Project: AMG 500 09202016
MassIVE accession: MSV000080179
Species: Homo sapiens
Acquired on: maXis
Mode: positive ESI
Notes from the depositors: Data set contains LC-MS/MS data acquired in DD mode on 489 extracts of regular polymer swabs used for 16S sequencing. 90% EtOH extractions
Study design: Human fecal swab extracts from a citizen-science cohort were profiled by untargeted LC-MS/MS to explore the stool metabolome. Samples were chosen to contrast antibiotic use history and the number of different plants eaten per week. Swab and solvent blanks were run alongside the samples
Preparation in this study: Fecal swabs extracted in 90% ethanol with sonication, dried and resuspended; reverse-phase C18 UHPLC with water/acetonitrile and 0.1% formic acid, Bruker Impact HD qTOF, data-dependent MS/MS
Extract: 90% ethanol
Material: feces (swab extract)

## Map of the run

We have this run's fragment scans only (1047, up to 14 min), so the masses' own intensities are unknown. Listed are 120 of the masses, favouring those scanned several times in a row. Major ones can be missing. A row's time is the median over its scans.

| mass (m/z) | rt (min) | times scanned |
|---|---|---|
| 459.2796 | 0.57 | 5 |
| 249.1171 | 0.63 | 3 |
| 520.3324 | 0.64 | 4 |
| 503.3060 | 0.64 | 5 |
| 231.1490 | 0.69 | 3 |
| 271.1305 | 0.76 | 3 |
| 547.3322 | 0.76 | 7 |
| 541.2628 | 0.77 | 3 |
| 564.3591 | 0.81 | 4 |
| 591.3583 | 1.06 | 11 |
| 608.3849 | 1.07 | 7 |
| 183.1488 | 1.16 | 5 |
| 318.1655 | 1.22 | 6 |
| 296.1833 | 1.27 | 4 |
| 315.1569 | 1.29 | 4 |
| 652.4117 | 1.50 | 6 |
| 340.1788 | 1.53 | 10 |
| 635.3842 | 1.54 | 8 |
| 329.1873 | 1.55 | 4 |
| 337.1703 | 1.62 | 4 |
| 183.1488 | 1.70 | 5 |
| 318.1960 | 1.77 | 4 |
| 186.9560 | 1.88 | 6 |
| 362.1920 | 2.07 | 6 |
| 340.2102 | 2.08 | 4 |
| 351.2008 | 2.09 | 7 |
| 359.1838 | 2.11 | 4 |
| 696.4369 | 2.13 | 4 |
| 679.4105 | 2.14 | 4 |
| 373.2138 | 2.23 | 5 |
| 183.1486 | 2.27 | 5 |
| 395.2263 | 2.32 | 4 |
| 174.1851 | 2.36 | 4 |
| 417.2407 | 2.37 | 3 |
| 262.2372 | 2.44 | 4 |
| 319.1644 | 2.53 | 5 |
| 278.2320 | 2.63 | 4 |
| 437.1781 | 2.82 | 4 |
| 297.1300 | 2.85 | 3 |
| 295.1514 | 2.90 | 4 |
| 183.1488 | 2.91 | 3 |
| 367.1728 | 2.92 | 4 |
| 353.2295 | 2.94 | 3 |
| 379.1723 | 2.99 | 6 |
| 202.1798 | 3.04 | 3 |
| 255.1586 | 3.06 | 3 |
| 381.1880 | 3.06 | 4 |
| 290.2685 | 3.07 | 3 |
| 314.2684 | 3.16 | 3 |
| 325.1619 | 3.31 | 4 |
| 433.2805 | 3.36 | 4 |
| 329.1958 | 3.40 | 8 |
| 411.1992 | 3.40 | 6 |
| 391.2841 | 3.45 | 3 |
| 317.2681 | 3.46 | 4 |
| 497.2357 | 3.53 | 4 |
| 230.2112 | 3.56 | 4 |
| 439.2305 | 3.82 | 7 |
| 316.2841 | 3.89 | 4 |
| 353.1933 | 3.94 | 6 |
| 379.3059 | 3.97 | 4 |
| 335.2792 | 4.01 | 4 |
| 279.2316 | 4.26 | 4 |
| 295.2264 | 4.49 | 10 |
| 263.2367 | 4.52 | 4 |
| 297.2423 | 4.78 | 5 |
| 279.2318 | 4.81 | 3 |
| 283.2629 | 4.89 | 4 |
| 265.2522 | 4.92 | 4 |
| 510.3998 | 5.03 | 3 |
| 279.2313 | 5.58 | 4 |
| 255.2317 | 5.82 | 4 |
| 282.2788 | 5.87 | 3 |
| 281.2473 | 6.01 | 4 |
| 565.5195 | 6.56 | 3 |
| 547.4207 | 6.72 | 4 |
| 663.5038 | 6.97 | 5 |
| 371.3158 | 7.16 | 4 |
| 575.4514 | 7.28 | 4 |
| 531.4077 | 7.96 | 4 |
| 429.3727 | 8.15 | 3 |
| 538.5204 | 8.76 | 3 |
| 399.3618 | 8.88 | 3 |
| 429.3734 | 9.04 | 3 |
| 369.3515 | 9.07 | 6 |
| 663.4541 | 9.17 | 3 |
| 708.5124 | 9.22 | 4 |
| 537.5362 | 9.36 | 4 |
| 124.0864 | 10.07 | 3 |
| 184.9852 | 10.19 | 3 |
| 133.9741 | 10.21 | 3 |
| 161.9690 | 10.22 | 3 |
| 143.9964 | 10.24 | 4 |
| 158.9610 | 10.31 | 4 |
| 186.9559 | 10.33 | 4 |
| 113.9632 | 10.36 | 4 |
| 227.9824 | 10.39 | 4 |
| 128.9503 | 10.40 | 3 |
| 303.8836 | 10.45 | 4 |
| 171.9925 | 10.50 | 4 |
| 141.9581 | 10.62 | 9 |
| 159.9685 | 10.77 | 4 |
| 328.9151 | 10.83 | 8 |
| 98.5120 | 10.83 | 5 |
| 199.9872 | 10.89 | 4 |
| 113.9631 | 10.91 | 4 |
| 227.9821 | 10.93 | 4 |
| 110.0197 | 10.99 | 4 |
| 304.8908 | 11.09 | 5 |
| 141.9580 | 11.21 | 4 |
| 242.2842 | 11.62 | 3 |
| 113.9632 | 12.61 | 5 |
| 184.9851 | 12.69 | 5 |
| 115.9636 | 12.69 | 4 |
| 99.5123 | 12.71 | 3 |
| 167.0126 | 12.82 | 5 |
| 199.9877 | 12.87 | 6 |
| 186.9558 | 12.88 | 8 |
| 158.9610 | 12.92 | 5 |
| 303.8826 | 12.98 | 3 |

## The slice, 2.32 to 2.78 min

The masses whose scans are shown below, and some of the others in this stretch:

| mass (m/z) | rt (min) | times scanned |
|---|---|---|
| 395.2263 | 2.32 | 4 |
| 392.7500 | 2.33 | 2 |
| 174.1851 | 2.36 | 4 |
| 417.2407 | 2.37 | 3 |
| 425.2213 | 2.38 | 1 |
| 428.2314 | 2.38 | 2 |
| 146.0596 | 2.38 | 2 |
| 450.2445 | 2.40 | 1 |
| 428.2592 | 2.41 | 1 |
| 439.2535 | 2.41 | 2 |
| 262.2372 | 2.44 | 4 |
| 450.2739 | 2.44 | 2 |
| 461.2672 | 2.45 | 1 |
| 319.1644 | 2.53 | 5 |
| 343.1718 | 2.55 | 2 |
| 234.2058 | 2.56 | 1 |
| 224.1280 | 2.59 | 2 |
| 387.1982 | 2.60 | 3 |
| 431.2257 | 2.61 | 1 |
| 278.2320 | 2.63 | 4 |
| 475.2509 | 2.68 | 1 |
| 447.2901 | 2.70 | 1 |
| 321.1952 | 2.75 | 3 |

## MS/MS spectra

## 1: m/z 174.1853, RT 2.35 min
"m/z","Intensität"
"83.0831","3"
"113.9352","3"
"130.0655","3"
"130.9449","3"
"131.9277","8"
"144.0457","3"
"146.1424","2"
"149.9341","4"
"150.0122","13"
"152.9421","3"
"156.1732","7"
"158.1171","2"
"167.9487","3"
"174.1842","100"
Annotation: Tentative composition C10H24NO+. This scan alone may not settle the call.

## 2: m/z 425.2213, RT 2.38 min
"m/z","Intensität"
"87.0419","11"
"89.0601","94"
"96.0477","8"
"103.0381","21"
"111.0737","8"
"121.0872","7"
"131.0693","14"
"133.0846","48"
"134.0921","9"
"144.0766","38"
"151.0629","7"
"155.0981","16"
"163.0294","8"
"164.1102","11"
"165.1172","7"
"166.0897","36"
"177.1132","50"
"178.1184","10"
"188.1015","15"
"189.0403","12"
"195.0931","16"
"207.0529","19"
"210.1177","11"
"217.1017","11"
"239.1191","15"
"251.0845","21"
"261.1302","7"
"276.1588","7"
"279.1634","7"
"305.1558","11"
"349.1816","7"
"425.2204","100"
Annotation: Fragments with one fitting formula: 144.0766 C5H10N3O2+, 103.0381 C4H7O3+. No formula scored well. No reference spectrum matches.

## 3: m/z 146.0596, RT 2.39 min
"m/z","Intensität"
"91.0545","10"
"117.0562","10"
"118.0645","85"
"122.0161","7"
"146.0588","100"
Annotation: Composition C9H8NO+; not identified further. Estimated probability 1.00.
Peaks:
91.0545 C7H7+ (loss of C2HNO)
117.0562 C8H7N+•
118.0645 C8H8N+ (loss of CO)
146.0588 C9H8NO+ (precursor)

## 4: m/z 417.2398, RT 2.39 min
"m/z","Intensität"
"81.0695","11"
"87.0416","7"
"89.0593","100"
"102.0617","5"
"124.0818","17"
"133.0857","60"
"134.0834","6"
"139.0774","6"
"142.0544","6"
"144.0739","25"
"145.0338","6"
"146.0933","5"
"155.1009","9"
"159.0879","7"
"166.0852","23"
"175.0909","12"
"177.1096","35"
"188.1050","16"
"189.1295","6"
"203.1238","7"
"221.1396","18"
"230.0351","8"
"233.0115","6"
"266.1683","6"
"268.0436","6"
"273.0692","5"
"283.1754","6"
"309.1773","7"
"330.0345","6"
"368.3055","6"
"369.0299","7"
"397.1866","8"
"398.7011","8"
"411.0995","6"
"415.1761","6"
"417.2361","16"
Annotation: Fragments with one fitting formula: 133.0857 C6H13O3+, 89.0593 C4H9O2+, 81.0695 C6H9+. Possible markers: 133.0857 (polyethylene glycol unit), 89.0593 (polyethylene glycol unit). No formula scored well. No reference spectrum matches.

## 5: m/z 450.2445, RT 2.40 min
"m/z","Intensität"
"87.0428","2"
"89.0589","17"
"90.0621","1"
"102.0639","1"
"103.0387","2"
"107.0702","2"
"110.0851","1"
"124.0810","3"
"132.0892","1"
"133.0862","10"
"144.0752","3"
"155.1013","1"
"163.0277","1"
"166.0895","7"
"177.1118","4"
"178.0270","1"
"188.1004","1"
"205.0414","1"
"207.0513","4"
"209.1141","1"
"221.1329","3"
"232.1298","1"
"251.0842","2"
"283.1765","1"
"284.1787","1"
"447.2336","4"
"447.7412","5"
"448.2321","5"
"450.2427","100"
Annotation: Tentative composition C22H37NNaO7+. This ion alone may not settle the call. Estimated probability 0.50.
Peaks:
87.0428 C4H7O2+
89.0589 C4H9O2+
103.0387 C4H7O3+
107.0702 C4H11O3+
133.0862 C6H13O3+
177.1118 C8H17O4+
207.0513 C10H9NO4+•
209.1141 C10H18NaO3+
232.1298 C12H19NNaO2+
450.2427 C22H37NNaO7+ (precursor)

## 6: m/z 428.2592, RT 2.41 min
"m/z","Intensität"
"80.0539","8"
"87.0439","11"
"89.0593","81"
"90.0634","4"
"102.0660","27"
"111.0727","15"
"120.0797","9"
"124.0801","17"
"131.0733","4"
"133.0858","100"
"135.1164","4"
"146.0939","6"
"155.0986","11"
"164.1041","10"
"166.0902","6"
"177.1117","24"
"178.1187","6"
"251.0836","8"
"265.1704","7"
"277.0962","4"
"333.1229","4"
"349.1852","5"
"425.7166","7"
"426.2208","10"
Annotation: Fragments with one fitting formula: 133.0858 C6H13O3+, 102.0660 C3H8N3O+, 89.0593 C4H9O2+, 87.0439 C4H7O2+. Possible markers: 133.0858 (polyethylene glycol unit), 89.0593 (polyethylene glycol unit). No formula scored well. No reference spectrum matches.

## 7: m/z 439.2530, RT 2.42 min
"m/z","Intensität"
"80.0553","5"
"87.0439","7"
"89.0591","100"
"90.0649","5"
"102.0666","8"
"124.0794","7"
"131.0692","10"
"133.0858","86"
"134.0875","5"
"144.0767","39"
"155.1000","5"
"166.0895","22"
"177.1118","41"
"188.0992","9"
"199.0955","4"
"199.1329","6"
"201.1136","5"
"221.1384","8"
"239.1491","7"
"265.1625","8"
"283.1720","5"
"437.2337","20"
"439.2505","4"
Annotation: Fragments with one fitting formula: 133.0858 C6H13O3+, 89.0591 C4H9O2+, 87.0439 C4H7O2+. Possible markers: 133.0858 (polyethylene glycol unit), 89.0591 (polyethylene glycol unit). No formula scored well. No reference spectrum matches.

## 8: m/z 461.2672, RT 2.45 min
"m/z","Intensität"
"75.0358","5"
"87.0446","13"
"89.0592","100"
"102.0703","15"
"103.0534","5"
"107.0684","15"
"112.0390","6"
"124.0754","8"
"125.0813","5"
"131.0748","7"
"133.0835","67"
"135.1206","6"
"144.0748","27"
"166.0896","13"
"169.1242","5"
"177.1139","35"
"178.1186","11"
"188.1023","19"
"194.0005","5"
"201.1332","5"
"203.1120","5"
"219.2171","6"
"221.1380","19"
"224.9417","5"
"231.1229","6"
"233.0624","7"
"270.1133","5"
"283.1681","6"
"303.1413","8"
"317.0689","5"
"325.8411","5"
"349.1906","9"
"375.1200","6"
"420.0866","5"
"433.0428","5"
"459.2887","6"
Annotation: Fragments with one fitting formula: 125.0813 C5H9N4+, 124.0754 C7H10NO+, 112.0390 C5H6NO2+, 103.0534 C8H7+, 89.0592 C4H9O2+. Possible markers: 89.0592 (polyethylene glycol unit). No formula scored well. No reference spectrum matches.

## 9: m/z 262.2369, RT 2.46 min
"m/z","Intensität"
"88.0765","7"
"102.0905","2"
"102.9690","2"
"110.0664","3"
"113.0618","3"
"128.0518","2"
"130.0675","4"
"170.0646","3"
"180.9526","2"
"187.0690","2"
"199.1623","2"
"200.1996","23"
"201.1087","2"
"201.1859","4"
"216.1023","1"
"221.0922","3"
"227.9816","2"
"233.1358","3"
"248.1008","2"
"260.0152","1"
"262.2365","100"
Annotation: Composition C14H32NO3+; not identified further. This scan alone may not settle the call.

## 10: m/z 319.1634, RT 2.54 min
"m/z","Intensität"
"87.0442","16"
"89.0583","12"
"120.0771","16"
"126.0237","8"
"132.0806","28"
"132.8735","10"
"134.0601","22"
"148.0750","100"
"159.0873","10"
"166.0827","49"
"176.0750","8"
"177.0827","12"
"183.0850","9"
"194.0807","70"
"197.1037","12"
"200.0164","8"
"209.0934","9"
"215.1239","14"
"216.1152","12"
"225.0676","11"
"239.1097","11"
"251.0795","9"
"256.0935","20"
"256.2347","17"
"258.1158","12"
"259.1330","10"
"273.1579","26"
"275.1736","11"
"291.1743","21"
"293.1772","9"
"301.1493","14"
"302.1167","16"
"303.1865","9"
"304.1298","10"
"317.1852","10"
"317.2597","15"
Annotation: Likely formula C17H22N2O4 ([M+H]+, ion C17H23N2O4+). This scan alone may not settle the call. Estimated probability 0.84.
Peaks:
87.0442 C4H7O2+
132.0806 C9H10N+ (loss of C8H13NO4)
134.0601 C8H8NO+ (loss of C9H15NO3)
148.0750 C9H10NO+ (loss of C8H13NO3)
194.0807 C10H12NO3+ (loss of C7H11NO)
197.1037 C10H15NO3+•
273.1579 C16H21N2O2+ (loss of CH2O2)
275.1736 C16H23N2O2+ (loss of CO2)

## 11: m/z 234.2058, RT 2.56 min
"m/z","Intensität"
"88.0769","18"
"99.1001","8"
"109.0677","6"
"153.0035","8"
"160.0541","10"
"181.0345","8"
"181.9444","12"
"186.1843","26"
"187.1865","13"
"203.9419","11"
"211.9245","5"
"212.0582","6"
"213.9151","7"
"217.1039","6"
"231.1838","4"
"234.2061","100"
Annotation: Composition C12H28NO3+; not identified further. This scan alone may not settle the call.

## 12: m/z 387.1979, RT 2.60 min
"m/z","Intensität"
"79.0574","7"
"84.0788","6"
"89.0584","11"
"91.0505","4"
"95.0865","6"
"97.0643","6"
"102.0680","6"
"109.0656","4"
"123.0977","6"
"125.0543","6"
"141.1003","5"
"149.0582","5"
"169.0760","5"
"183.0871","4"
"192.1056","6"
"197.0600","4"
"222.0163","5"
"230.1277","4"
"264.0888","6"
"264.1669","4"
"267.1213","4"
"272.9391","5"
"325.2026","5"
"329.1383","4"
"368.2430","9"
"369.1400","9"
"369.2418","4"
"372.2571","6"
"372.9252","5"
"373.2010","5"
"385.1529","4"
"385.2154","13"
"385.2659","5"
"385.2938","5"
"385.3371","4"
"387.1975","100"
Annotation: Tentative composition C17H32NaO8+. This ion alone may not settle the call.

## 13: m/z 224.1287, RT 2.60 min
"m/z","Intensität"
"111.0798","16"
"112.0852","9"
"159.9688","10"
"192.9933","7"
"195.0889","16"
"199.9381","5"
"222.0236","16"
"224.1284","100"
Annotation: Tentative composition C12H18NO3+. This scan alone may not settle the call.

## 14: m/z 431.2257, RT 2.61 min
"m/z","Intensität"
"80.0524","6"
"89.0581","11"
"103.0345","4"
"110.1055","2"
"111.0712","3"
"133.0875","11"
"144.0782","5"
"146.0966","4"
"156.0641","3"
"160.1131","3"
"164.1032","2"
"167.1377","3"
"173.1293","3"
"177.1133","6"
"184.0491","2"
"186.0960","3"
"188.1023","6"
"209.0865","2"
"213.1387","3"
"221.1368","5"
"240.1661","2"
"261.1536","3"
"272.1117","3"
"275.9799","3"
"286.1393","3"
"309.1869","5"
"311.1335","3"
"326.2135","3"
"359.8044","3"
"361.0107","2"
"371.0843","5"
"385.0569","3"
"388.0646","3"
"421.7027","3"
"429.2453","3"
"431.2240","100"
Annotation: Tentative composition C19H36NaO9+. This ion alone may not settle the call.

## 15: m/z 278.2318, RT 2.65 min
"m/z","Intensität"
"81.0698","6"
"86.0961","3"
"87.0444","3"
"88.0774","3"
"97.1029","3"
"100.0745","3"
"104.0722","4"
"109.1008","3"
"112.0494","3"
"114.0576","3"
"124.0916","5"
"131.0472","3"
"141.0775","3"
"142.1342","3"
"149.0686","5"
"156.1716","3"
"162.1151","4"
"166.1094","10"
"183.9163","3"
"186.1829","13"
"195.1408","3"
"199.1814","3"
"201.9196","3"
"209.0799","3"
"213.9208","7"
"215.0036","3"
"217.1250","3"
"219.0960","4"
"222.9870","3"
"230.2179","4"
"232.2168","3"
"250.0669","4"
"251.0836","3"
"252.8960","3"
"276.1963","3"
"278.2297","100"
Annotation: Fragments with one fitting formula: 86.0961 C5H12N+. Possible markers: 86.0961 (leucine or isoleucine immonium). No formula scored well. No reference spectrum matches.

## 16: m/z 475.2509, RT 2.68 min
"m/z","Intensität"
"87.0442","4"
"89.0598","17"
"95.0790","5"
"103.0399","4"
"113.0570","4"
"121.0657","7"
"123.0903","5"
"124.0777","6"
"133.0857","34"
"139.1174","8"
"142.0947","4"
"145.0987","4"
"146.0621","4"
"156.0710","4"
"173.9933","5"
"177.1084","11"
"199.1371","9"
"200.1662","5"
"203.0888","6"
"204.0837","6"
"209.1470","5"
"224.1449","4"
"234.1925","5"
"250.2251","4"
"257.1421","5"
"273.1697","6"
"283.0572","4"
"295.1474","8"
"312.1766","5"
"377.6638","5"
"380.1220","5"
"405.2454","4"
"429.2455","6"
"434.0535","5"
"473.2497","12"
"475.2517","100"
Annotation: Tentative composition C21H40NaO10+. This ion alone may not settle the call.

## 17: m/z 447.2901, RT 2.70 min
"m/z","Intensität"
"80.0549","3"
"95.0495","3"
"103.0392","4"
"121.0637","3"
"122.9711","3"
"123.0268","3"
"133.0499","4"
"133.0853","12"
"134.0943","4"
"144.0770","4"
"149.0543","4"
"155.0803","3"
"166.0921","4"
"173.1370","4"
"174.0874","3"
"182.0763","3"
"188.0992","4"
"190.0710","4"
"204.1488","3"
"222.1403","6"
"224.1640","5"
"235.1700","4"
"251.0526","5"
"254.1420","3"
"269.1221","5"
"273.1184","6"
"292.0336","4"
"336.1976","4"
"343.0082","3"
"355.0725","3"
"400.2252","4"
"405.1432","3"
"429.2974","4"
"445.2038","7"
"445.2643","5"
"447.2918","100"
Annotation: Fragments with one fitting formula: 133.0853 C6H13O3+, 133.0499 C6H5N4+. Possible markers: 133.0853 (polyethylene glycol unit). No formula scored well. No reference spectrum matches.

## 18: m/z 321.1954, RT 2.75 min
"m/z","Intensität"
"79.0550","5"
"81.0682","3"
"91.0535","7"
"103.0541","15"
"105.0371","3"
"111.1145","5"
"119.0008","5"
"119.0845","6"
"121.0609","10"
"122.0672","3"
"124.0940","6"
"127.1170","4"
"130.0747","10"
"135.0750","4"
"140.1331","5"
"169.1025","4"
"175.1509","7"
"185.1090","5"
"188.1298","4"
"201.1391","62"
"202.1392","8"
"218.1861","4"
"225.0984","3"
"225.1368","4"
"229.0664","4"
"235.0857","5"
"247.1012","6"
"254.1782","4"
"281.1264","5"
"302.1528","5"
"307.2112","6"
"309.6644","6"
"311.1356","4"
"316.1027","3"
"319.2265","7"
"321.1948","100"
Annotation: Fragments with one fitting formula: 103.0541 C8H7+, 91.0535 C7H7+. No formula scored well. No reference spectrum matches.

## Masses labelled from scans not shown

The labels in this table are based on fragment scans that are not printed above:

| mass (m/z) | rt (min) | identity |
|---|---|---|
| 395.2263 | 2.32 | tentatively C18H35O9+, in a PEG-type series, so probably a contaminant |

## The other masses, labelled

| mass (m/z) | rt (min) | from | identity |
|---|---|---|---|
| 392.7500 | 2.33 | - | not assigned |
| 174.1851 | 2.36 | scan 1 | tentatively C10H24NO+ |
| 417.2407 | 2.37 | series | likely a PEG-type polymer or detergent, one of a series 44.026 Da apart in neutral mass |
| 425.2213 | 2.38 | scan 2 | not assigned |
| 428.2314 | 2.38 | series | likely a PEG-type polymer or detergent, one of a series 44.026 Da apart in neutral mass |
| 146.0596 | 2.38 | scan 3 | C9H8NO+ |
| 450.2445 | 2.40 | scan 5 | tentatively C22H37NNaO7+, in a PEG-type series, so probably a contaminant |
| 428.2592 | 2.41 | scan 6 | not assigned |
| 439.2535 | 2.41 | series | likely a PEG-type polymer or detergent, one of a series 44.026 Da apart in neutral mass |
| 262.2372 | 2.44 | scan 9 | probably C14H32NO3+ |
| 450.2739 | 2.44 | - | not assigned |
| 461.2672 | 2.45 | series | likely a PEG-type polymer or detergent, one of a series 44.026 Da apart in neutral mass |
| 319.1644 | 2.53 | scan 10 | probably C17H22N2O4 [M+H]+ |
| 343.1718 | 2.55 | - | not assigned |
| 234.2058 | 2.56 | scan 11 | probably C12H28NO3+ |
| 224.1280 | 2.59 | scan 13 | tentatively C12H18NO3+ |
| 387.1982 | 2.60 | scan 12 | tentatively C17H32NaO8+ |
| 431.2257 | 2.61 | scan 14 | tentatively C19H36NaO9+ |
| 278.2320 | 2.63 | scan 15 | not assigned |
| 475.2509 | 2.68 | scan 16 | tentatively C21H40NaO10+ |
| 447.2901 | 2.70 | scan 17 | not assigned |
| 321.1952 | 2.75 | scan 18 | not assigned |